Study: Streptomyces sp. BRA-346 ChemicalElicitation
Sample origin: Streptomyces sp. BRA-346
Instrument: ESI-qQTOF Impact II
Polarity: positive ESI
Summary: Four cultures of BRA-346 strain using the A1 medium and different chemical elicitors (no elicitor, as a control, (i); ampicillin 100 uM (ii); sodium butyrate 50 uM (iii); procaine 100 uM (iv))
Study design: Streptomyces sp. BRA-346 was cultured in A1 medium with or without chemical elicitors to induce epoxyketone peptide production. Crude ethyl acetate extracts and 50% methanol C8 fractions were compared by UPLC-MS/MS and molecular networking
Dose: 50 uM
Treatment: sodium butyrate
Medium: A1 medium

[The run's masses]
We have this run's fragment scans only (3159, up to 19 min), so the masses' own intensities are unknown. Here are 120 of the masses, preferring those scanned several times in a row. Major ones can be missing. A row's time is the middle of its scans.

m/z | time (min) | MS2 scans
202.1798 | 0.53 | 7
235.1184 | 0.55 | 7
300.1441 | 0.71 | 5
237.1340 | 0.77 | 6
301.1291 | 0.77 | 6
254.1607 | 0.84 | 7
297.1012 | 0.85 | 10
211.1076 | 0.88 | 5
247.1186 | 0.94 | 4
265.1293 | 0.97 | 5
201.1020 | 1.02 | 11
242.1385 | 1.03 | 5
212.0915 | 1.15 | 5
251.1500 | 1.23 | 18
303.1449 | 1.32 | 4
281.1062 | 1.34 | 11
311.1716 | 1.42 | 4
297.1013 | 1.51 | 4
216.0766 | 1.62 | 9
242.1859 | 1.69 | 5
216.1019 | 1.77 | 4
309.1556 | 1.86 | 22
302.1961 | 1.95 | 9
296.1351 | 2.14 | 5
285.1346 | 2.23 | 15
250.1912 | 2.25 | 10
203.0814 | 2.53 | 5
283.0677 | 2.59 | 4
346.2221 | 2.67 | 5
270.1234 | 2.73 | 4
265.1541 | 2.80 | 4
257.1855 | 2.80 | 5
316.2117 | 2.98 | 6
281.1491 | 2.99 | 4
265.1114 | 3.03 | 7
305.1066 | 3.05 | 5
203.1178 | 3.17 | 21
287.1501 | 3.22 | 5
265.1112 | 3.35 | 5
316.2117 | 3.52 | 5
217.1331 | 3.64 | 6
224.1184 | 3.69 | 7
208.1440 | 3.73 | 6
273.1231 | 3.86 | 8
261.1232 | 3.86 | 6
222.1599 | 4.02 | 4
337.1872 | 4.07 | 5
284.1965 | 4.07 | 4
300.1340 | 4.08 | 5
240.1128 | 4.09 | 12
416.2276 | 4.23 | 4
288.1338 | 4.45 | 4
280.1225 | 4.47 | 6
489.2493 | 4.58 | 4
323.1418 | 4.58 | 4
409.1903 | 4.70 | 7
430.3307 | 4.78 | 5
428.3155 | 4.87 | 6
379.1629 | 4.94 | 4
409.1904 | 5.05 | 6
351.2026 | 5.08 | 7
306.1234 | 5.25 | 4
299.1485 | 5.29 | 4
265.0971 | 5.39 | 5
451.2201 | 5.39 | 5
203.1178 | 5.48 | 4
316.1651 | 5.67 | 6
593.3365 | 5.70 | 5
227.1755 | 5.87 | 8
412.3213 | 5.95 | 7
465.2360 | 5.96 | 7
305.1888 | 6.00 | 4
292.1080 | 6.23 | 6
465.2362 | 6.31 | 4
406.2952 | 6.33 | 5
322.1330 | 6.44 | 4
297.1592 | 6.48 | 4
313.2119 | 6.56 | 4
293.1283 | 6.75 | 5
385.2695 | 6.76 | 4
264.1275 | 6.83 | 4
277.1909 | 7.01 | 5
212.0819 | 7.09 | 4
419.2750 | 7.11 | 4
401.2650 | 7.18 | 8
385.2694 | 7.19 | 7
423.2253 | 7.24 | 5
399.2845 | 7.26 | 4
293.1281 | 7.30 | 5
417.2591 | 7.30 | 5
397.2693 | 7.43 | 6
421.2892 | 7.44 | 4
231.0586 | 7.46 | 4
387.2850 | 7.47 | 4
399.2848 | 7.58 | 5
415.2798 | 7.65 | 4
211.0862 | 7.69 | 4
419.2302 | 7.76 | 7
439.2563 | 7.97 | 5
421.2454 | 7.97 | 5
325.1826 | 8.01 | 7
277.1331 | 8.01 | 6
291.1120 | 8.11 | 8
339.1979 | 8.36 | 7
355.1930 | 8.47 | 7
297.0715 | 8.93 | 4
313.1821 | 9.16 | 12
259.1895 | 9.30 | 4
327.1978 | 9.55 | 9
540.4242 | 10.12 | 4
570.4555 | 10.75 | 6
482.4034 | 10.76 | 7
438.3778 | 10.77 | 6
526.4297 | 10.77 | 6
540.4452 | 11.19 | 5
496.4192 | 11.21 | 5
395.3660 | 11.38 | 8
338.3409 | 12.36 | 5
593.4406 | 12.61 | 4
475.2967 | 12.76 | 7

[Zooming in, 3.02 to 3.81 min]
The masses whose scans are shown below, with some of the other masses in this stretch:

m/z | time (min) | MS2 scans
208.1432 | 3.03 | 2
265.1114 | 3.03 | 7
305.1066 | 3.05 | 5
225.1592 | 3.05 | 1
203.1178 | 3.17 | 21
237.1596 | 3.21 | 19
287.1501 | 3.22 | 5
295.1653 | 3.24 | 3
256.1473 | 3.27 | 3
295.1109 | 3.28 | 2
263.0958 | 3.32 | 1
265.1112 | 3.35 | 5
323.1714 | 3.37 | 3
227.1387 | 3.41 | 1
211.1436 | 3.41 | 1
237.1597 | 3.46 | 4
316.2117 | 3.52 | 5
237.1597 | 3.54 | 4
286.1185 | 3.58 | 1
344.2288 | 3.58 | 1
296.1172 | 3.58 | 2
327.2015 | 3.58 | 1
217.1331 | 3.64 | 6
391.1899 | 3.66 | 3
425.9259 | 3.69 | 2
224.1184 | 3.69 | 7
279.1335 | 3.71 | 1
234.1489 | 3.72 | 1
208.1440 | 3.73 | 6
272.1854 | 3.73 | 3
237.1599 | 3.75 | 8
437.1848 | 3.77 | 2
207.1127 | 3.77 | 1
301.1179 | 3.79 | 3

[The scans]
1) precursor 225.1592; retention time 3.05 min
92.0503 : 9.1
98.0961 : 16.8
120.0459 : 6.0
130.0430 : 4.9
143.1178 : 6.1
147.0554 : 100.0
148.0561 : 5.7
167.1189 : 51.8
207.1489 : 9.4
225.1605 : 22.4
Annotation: Ion formula probably C12H21N2O2+. This scan alone may not settle the call. Some main peaks are unassigned, so the spectrum may be mixed.

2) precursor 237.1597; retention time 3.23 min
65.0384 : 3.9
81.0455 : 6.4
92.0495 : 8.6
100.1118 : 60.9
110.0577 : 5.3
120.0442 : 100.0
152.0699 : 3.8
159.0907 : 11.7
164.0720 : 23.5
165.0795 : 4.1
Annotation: [M+H]+ of Procaine (C13H20N2O2); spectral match. CCN(CC)CCOC(=O)c1ccc(N)cc1.
Assigned peaks:
92.0495 C6H6N+
100.1118 C6H14N+
120.0442 C7H6NO+

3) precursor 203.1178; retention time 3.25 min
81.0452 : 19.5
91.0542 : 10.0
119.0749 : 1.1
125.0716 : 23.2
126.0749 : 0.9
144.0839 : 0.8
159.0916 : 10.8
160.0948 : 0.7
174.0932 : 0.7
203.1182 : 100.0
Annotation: Ion C12H15N2O+, likely [M+H]+ of C12H14N2O; structure open. (p = 0.98).
Assigned peaks:
81.0452 C4H5N2+
91.0542 C7H7+
125.0716 C6H9N2O+ (loss of C6H6)
159.0916 C10H11N2+ (loss of C2H4O)
203.1182 C12H15N2O+ (precursor)

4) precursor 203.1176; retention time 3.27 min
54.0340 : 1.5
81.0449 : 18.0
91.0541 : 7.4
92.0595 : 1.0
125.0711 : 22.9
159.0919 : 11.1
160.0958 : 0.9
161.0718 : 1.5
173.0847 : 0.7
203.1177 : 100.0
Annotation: Ion C12H15N2O+, likely [M+H]+ of C12H14N2O; structure open. (p = 0.97).
Assigned peaks:
54.0340 C3H4N+
81.0449 C4H5N2+
91.0541 C7H7+
125.0711 C6H9N2O+ (loss of C6H6)
159.0919 C10H11N2+ (loss of C2H4O)
161.0718 C9H9N2O+ (loss of C3H6)
203.1177 C12H15N2O+ (precursor)

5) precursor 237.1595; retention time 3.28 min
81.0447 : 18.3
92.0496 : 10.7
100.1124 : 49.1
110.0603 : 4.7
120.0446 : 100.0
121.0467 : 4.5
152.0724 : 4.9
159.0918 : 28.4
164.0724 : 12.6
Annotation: Tentative: Procaine (C13H20N2O2, [M+H]+), CCN(CC)CCOC(=O)c1ccc(N)cc1, or a close isomer.
Assigned peaks:
92.0496 C6H6N+
100.1124 C6H14N+
120.0446 C7H6NO+

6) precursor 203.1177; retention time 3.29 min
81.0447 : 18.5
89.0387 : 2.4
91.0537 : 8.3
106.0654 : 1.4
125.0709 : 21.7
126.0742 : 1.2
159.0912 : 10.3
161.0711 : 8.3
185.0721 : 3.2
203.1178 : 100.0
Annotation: Ion C12H15N2O+, likely [M+H]+ of C12H14N2O; structure open. (p = 0.95).
Assigned peaks:
81.0447 C4H5N2+
89.0387 C7H5+
91.0537 C7H7+
106.0654 C7H8N+ (loss of C5H7NO)
125.0709 C6H9N2O+ (loss of C6H6)
159.0912 C10H11N2+ (loss of C2H4O)
161.0711 C9H9N2O+ (loss of C3H6)
203.1178 C12H15N2O+ (precursor)

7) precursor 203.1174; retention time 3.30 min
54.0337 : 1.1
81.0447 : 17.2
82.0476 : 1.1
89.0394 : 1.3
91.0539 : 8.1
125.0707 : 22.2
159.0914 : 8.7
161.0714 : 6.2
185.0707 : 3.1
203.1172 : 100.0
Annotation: Ion C12H15N2O+, likely [M+H]+ of C12H14N2O; structure open. (p = 0.96).
Assigned peaks:
54.0337 C3H4N+
81.0447 C4H5N2+
89.0394 C7H5+
91.0539 C7H7+
125.0707 C6H9N2O+ (loss of C6H6)
159.0914 C10H11N2+ (loss of C2H4O)
161.0714 C9H9N2O+ (loss of C3H6)
203.1172 C12H15N2O+ (precursor)

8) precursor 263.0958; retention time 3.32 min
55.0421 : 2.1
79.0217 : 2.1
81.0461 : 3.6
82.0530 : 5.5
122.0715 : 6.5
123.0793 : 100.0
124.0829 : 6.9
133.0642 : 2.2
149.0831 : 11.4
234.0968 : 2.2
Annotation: Candidate ion formulas, none certain: C12H15N4OS+, score 0.62.

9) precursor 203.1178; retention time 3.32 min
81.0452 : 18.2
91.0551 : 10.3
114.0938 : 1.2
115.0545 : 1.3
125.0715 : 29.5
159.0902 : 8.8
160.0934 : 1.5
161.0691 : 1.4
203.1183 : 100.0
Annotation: Ion C12H15N2O+, likely [M+H]+ of C12H14N2O; structure open. (p = 0.98).
Assigned peaks:
81.0452 C4H5N2+
91.0551 C7H7+
115.0545 C9H7+ (loss of C3H8N2O)
125.0715 C6H9N2O+ (loss of C6H6)
203.1183 C12H15N2O+ (precursor)

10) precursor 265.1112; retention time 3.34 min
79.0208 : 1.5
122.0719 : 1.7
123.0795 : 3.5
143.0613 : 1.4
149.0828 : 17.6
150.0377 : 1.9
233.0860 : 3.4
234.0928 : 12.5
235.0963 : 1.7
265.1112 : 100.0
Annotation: Ion formula probably C12H17N4OS+. (p = 0.89).
Assigned peaks:
79.0208 C2H7OS+
122.0719 C6H8N3+
123.0795 C8H11O+
143.0613 C9H7N2+
149.0828 C7H9N4+
150.0377 C8H8NS+
233.0860 C11H13N4S+ (loss of CH4O)
234.0928 C11H14N4S+•
265.1112 C12H17N4OS+ (precursor)

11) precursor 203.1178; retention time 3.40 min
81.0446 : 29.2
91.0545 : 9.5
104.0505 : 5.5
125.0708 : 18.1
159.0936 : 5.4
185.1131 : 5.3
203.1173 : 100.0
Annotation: Ion C12H15N2O+, likely [M+H]+ of C12H14N2O; structure open. (p = 0.97).
Assigned peaks:
81.0446 C4H5N2+
91.0545 C7H7+
125.0708 C6H9N2O+ (loss of C6H6)
203.1173 C12H15N2O+ (precursor)

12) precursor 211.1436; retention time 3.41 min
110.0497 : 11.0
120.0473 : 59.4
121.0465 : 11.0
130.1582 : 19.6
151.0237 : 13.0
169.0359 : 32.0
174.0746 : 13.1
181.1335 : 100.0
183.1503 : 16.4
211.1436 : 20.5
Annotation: Ion C11H19N2O2+, likely [M+H]+ of C11H18N2O2; structure open.

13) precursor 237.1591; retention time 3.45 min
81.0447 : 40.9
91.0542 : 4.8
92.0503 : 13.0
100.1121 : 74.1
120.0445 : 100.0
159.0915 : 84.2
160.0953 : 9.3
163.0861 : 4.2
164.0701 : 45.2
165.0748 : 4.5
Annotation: Formula C13H20N2O2, ion [M+H]+. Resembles Procaine (CCN(CC)CCOC(=O)c1ccc(N)cc1) but not peak for peak; possibly an isomer.
Assigned peaks:
92.0503 C6H6N+
100.1121 C6H14N+
120.0445 C7H6NO+
164.0701 C9H10NO2+ (loss of C4H11N)

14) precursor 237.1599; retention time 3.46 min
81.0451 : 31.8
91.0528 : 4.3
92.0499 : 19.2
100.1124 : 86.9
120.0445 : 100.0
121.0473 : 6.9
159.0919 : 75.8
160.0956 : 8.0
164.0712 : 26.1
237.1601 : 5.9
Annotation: Formula C13H20N2O2, ion [M+H]+. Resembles Procaine (CCN(CC)CCOC(=O)c1ccc(N)cc1) but not peak for peak; possibly an isomer.
Assigned peaks:
92.0499 C6H6N+
100.1124 C6H14N+
120.0445 C7H6NO+
164.0712 C9H10NO2+ (loss of C4H11N)
237.1601 C13H21N2O2+ (precursor)

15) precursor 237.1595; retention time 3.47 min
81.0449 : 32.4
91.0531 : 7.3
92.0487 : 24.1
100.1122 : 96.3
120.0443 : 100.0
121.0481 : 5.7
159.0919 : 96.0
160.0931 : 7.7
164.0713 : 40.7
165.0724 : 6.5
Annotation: C13H20N2O2, [M+H]+: Procaine or an isomer (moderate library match). c1(N)ccc(C(=O)OCCN(CC)CC)cc1.
Assigned peaks:
92.0487 C6H6N+
100.1122 C6H14N+
120.0443 C7H6NO+
164.0713 C9H10NO2+ (loss of C4H11N)

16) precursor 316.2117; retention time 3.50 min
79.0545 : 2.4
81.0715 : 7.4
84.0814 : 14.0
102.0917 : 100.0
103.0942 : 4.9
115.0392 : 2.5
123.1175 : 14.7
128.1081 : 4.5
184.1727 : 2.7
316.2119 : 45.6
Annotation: Ion C16H30NO5+, likely [M+H]+ of C16H29NO5; structure open. (p = 0.91). Class: Fatty Acyls.
Assigned peaks:
84.0814 C5H10N+
102.0917 C5H12NO+
123.1175 C9H15+
316.2119 C16H30NO5+ (precursor)
Structure candidates for C16H29NO5 [M+H]+, most likely first:
COC(=O)CCC(=O)OCCN1C(C)(C)CC(O)CC1(C)C, p=0.11
CC1(C)CC(OC(=O)CCCC(=O)O)CC(C)(C)N1CCO (in silico), p=0.03
COC(=O)CCC(=O)OC1CC(C)(C)N(CCO)C(C)(C)C1 (in silico), p=0.03
other, p=0.83

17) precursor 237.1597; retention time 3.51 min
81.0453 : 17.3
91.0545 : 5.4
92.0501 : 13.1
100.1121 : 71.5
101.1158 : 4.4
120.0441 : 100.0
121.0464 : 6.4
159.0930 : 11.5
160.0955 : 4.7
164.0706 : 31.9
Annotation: Level 2: Procaine | C13H20N2O2 | [M+H]+ | CCN(CC)CCOC(=O)c1ccc(N)cc1 A positional isomer or stereoisomer could give the same spectrum.
Assigned peaks:
92.0501 C6H6N+
100.1121 C6H14N+
120.0441 C7H6NO+
164.0706 C9H10NO2+ (loss of C4H11N)

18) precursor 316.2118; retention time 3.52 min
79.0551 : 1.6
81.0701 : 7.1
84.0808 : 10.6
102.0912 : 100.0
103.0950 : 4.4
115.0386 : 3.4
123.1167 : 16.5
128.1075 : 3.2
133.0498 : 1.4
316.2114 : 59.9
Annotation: Ion C16H30NO5+, likely [M+H]+ of C16H29NO5; structure open. (p = 0.92). Class: Fatty Acyls.
Assigned peaks:
81.0701 C6H9+
84.0808 C5H10N+
102.0912 C5H12NO+
123.1167 C9H15+
316.2114 C16H30NO5+ (precursor)
Structure candidates for C16H29NO5 [M+H]+, most likely first:
COC(=O)CCC(=O)OCCN1C(C)(C)CC(O)CC1(C)C, p=0.11
CC1(C)CC(OC(=O)CCCC(=O)O)CC(C)(C)N1CCO (in silico), p=0.03
COC(=O)CCC(=O)OC1CC(C)(C)N(CCO)C(C)(C)C1 (in silico), p=0.03
other, p=0.83

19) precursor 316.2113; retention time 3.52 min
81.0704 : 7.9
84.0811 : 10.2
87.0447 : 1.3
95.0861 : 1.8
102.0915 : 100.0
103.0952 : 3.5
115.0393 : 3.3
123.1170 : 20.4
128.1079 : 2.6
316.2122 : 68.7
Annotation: Ion C16H30NO5+, likely [M+H]+ of C16H29NO5; structure open. (p = 0.92).
Assigned peaks:
81.0704 C6H9+
84.0811 C5H10N+
102.0915 C5H12NO+
123.1170 C9H15+
316.2122 C16H30NO5+ (precursor)
Structure candidates for C16H29NO5 [M+H]+, most likely first:
COC(=O)CCC(=O)OCCN1C(C)(C)CC(O)CC1(C)C, p=0.11
CC1(C)CC(OC(=O)CCCC(=O)O)CC(C)(C)N1CCO (in silico), p=0.03
COC(=O)CCC(=O)OC1CC(C)(C)N(CCO)C(C)(C)C1 (in silico), p=0.03
other, p=0.83

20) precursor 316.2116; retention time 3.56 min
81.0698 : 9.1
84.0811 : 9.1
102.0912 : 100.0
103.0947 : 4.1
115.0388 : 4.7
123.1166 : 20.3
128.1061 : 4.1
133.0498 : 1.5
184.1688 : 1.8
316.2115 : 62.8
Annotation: Ion C16H30NO5+, likely [M+H]+ of C16H29NO5; structure open. (p = 0.92).
Assigned peaks:
81.0698 C6H9+
84.0811 C5H10N+
102.0912 C5H12NO+
115.0388 C5H7O3+
123.1166 C9H15+
128.1061 C7H14NO+
316.2115 C16H30NO5+ (precursor)
Structure candidates for C16H29NO5 [M+H]+, most likely first:
COC(=O)CCC(=O)OCCN1C(C)(C)CC(O)CC1(C)C, p=0.11
CC1(C)CC(OC(=O)CCCC(=O)O)CC(C)(C)N1CCO (in silico), p=0.03
COC(=O)CCC(=O)OC1CC(C)(C)N(CCO)C(C)(C)C1 (in silico), p=0.03
other, p=0.83

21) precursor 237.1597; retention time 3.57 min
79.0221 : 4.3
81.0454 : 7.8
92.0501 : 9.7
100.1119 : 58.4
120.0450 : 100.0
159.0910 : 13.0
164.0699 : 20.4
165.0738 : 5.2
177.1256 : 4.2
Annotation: [M+H]+ of Procaine (C13H20N2O2); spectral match. CCN(CC)CCOC(=O)c1ccc(N)cc1.
Assigned peaks:
92.0501 C6H6N+
100.1119 C6H14N+
120.0450 C7H6NO+
164.0699 C9H10NO2+ (loss of C4H11N)

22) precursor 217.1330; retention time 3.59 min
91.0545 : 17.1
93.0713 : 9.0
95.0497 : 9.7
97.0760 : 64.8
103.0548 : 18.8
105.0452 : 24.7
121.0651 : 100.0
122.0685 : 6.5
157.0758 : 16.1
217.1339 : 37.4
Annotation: Ion C13H17N2O+, likely [M+H]+ of C13H16N2O; structure open. (p = 0.86).
Assigned peaks:
91.0545 C7H7+
95.0497 C6H7O+
97.0760 C5H9N2+
103.0548 C8H7+
105.0452 C6H5N2+
121.0651 C8H9O+ (loss of C5H8N2)
157.0758 C10H9N2+ (loss of C3H8O)
217.1339 C13H17N2O+ (precursor)

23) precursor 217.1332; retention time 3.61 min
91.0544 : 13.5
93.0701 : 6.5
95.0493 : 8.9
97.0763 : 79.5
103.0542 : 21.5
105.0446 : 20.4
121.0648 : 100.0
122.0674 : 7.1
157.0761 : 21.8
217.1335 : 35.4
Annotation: Ion C13H17N2O+, likely [M+H]+ of C13H16N2O; structure open. (p = 0.86).
Assigned peaks:
91.0544 C7H7+
93.0701 C7H9+
95.0493 C6H7O+
97.0763 C5H9N2+
103.0542 C8H7+
105.0446 C6H5N2+
121.0648 C8H9O+ (loss of C5H8N2)
157.0761 C10H9N2+ (loss of C3H8O)
217.1335 C13H17N2O+ (precursor)

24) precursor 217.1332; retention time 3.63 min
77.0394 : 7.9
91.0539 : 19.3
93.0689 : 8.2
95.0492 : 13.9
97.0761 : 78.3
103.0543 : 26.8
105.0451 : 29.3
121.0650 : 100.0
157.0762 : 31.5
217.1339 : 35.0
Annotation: Ion C13H17N2O+, likely [M+H]+ of C13H16N2O; structure open. (p = 0.86).
Assigned peaks:
77.0394 C6H5+
91.0539 C7H7+
93.0689 C7H9+
95.0492 C6H7O+
97.0761 C5H9N2+
103.0543 C8H7+
105.0451 C6H5N2+
121.0650 C8H9O+ (loss of C5H8N2)
157.0762 C10H9N2+ (loss of C3H8O)
217.1339 C13H17N2O+ (precursor)

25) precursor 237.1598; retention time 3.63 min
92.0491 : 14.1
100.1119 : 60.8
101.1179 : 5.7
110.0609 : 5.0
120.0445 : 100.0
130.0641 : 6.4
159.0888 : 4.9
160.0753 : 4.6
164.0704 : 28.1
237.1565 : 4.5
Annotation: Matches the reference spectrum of Procaine. Formula C13H20N2O2, ion [M+H]+, structure CCN(CC)CCOC(=O)c1ccc(N)cc1.
Assigned peaks:
92.0491 C6H6N+
100.1119 C6H14N+
120.0445 C7H6NO+
164.0704 C9H10NO2+ (loss of C4H11N)

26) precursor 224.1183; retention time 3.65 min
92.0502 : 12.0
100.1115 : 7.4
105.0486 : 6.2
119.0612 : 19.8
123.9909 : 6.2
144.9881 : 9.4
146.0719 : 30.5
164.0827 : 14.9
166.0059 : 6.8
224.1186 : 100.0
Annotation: Ion formula C14H14N3+; adduct and structure open. (p = 0.98).
Assigned peaks:
92.0502 C6H6N+
119.0612 C7H7N2+
146.0719 C8H8N3+ (loss of C6H6)
224.1186 C14H14N3+ (precursor)

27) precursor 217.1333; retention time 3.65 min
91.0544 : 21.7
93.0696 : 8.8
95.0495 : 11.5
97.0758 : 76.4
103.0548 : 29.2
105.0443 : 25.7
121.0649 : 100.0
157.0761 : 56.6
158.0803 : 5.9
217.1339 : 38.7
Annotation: Ion C13H17N2O+, likely [M+H]+ of C13H16N2O; structure open. (p = 0.86).
Assigned peaks:
91.0544 C7H7+
93.0696 C7H9+
95.0495 C6H7O+
97.0758 C5H9N2+
103.0548 C8H7+
105.0443 C6H5N2+
121.0649 C8H9O+ (loss of C5H8N2)
157.0761 C10H9N2+ (loss of C3H8O)
217.1339 C13H17N2O+ (precursor)

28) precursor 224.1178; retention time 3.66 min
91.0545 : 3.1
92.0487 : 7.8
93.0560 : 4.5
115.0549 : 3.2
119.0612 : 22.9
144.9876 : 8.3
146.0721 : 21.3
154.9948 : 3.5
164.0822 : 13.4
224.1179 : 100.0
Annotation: Ion formula C14H14N3+; adduct and structure open. (p = 0.98).
Assigned peaks:
91.0545 C7H7+
92.0487 C6H6N+
115.0549 C9H7+
119.0612 C7H7N2+
146.0721 C8H8N3+ (loss of C6H6)
224.1179 C14H14N3+ (precursor)

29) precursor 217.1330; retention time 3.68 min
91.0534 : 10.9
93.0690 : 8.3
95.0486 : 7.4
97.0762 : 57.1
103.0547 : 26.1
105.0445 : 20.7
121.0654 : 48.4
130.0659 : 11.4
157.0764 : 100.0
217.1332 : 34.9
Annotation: Ion C13H17N2O+, likely [M+H]+ of C13H16N2O; structure open. (p = 0.84).
Assigned peaks:
91.0534 C7H7+
93.0690 C7H9+
95.0486 C6H7O+
97.0762 C5H9N2+
103.0547 C8H7+
105.0445 C6H5N2+
121.0654 C8H9O+ (loss of C5H8N2)
130.0659 C9H8N+ (loss of C4H9NO)
157.0764 C10H9N2+ (loss of C3H8O)
217.1332 C13H17N2O+ (precursor)

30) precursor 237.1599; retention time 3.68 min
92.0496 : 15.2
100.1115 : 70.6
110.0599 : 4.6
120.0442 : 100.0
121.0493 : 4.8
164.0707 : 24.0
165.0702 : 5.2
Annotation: Neutral formula C13H20N2O2 ([M+H]+); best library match Procaine, SMILES CCN(CC)CCOC(=O)c1ccc(N)cc1.
Assigned peaks:
92.0496 C6H6N+
100.1115 C6H14N+
120.0442 C7H6NO+
164.0707 C9H10NO2+ (loss of C4H11N)

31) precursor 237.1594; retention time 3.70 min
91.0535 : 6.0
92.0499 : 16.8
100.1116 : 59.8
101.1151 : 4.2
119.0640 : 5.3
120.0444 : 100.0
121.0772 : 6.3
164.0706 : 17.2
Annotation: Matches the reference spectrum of Procaine. Formula C13H20N2O2, ion [M+H]+, structure C(CN(CC)CC)OC(=O)c1ccc(N)cc1.
Assigned peaks:
92.0499 C6H6N+
100.1116 C6H14N+
120.0444 C7H6NO+
164.0706 C9H10NO2+ (loss of C4H11N)

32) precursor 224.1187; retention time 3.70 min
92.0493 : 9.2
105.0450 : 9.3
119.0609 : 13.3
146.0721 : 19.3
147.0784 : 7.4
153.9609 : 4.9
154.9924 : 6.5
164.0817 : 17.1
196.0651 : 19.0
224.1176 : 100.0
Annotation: Ion formula C14H14N3+; adduct and structure open. (p = 0.98).
Assigned peaks:
92.0493 C6H6N+
105.0450 C6H5N2+
119.0609 C7H7N2+
146.0721 C8H8N3+ (loss of C6H6)
224.1176 C14H14N3+ (precursor)

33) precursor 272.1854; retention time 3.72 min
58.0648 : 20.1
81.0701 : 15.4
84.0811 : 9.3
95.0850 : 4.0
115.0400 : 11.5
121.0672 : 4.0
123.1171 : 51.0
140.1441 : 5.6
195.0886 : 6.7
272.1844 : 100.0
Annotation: Ion C14H26NO4+, likely [M+H]+ of C14H25NO4; structure open. (p = 0.93).
Assigned peaks:
58.0648 C3H8N+
81.0701 C6H9+
84.0811 C5H10N+
95.0850 C7H11+
123.1171 C9H15+
140.1441 C9H18N+
272.1844 C14H26NO4+ (precursor)
Structure candidates for C14H25NO4 [M+H]+, most likely first:
COC(=O)CCC(=O)OC1CC(C)(C)NC(C)(C)C1, p=0.25
CC1(C)CC(OC(=O)CCCC(=O)O)CC(C)(C)N1, p=0.23
CC(CC(=O)OC1CC(C)(C)NC(C)(C)C1)C(=O)O, p=0.04
other, p=0.48

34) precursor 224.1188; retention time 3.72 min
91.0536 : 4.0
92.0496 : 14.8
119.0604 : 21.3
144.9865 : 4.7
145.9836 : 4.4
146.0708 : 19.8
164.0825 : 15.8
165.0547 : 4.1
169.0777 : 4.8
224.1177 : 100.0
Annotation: Ion formula C14H14N3+; adduct and structure open. (p = 0.98).
Assigned peaks:
91.0536 C7H7+
92.0496 C6H6N+
119.0604 C7H7N2+
146.0708 C8H8N3+ (loss of C6H6)
224.1177 C14H14N3+ (precursor)

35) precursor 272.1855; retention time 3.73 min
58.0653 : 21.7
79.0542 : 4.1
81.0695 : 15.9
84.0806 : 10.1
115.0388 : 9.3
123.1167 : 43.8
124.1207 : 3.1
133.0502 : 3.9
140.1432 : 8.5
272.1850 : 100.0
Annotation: Ion C14H26NO4+, likely [M+H]+ of C14H25NO4; structure open. (p = 0.94).
Assigned peaks:
58.0653 C3H8N+
79.0542 C6H7+
81.0695 C6H9+
84.0806 C5H10N+
115.0388 C5H7O3+
123.1167 C9H15+
133.0502 C5H9O4+
140.1432 C9H18N+
272.1850 C14H26NO4+ (precursor)
Structure candidates for C14H25NO4 [M+H]+, most likely first:
COC(=O)CCC(=O)OC1CC(C)(C)NC(C)(C)C1, p=0.25
CC1(C)CC(OC(=O)CCCC(=O)O)CC(C)(C)N1, p=0.23
CC(CC(=O)OC1CC(C)(C)NC(C)(C)C1)C(=O)O, p=0.04
other, p=0.48

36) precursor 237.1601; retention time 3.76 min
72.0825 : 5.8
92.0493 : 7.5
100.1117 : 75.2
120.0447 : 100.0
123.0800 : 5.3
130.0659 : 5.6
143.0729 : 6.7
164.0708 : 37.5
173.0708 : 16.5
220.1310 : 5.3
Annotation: [M+H]+ of Procaine (C13H20N2O2); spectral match. c1cc(C(=O)OCCN(CC)CC)ccc1N.
Assigned peaks:
92.0493 C6H6N+
100.1117 C6H14N+
120.0447 C7H6NO+
164.0708 C9H10NO2+ (loss of C4H11N)

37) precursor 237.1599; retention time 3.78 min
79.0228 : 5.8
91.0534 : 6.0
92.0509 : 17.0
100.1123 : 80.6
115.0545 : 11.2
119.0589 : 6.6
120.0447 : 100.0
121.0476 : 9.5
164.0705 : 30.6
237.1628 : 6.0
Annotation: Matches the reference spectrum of Procaine. Formula C13H20N2O2, ion [M+H]+, structure CCN(CC)CCOC(=O)c1ccc(N)cc1. Isomers are not excluded.
Assigned peaks:
100.1123 C6H14N+
120.0447 C7H6NO+
164.0705 C9H10NO2+ (loss of C4H11N)

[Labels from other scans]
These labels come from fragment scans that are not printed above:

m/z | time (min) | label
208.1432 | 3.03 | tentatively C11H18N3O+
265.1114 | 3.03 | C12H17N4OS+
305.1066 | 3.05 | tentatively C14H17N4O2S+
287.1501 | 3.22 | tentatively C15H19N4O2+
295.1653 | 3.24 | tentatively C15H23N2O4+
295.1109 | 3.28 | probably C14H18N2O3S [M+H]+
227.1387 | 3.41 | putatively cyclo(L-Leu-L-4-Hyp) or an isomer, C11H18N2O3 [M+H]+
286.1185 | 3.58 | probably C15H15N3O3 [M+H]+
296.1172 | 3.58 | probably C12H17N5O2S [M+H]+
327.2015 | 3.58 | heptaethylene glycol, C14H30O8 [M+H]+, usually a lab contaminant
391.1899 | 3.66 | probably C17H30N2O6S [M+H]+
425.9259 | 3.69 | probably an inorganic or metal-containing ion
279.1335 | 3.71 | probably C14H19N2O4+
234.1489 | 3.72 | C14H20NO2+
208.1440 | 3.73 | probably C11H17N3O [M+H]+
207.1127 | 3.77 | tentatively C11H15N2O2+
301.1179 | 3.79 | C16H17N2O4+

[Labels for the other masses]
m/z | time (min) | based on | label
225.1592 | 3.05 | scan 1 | tentatively C12H21N2O2+ (the spectrum may be mixed)
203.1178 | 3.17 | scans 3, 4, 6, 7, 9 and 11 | probably C12H14N2O [M+H]+
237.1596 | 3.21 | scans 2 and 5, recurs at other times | putatively Procaine, C13H20N2O2 [M+H]+ (perhaps background, or a peak's tail)
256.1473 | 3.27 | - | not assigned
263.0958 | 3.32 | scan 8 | not assigned
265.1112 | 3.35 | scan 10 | tentatively C12H17N4OS+
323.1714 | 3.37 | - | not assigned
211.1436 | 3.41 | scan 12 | probably C11H18N2O2 [M+H]+
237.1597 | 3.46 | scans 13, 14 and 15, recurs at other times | tentatively Procaine or an isomer, C13H20N2O2 [M+H]+ (perhaps background, or a peak's tail)
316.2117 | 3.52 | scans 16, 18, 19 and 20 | probably C16H29NO5 [M+H]+
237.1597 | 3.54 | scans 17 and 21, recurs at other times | putatively Procaine, C13H20N2O2 [M+H]+ (perhaps background, or a peak's tail)
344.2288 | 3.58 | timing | probably [M+NH4]+ of the molecule that gives 327.2015 (heptaethylene glycol), usually a lab contaminant
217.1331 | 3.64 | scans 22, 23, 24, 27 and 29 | probably C13H16N2O [M+H]+
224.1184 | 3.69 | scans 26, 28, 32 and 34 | C14H14N3+
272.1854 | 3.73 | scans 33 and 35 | probably C14H25NO4 [M+H]+
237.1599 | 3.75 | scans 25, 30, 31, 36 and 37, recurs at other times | putatively Procaine, C13H20N2O2 [M+H]+ (perhaps background, or a peak's tail)
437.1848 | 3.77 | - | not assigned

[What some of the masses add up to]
- At 3.58 min, 2 masses probably come from one molecule, heptaethylene glycol (C14H30O8), usually a lab contaminant: 327.2015 [M+H]+ and 344.2288 [M+NH4]+.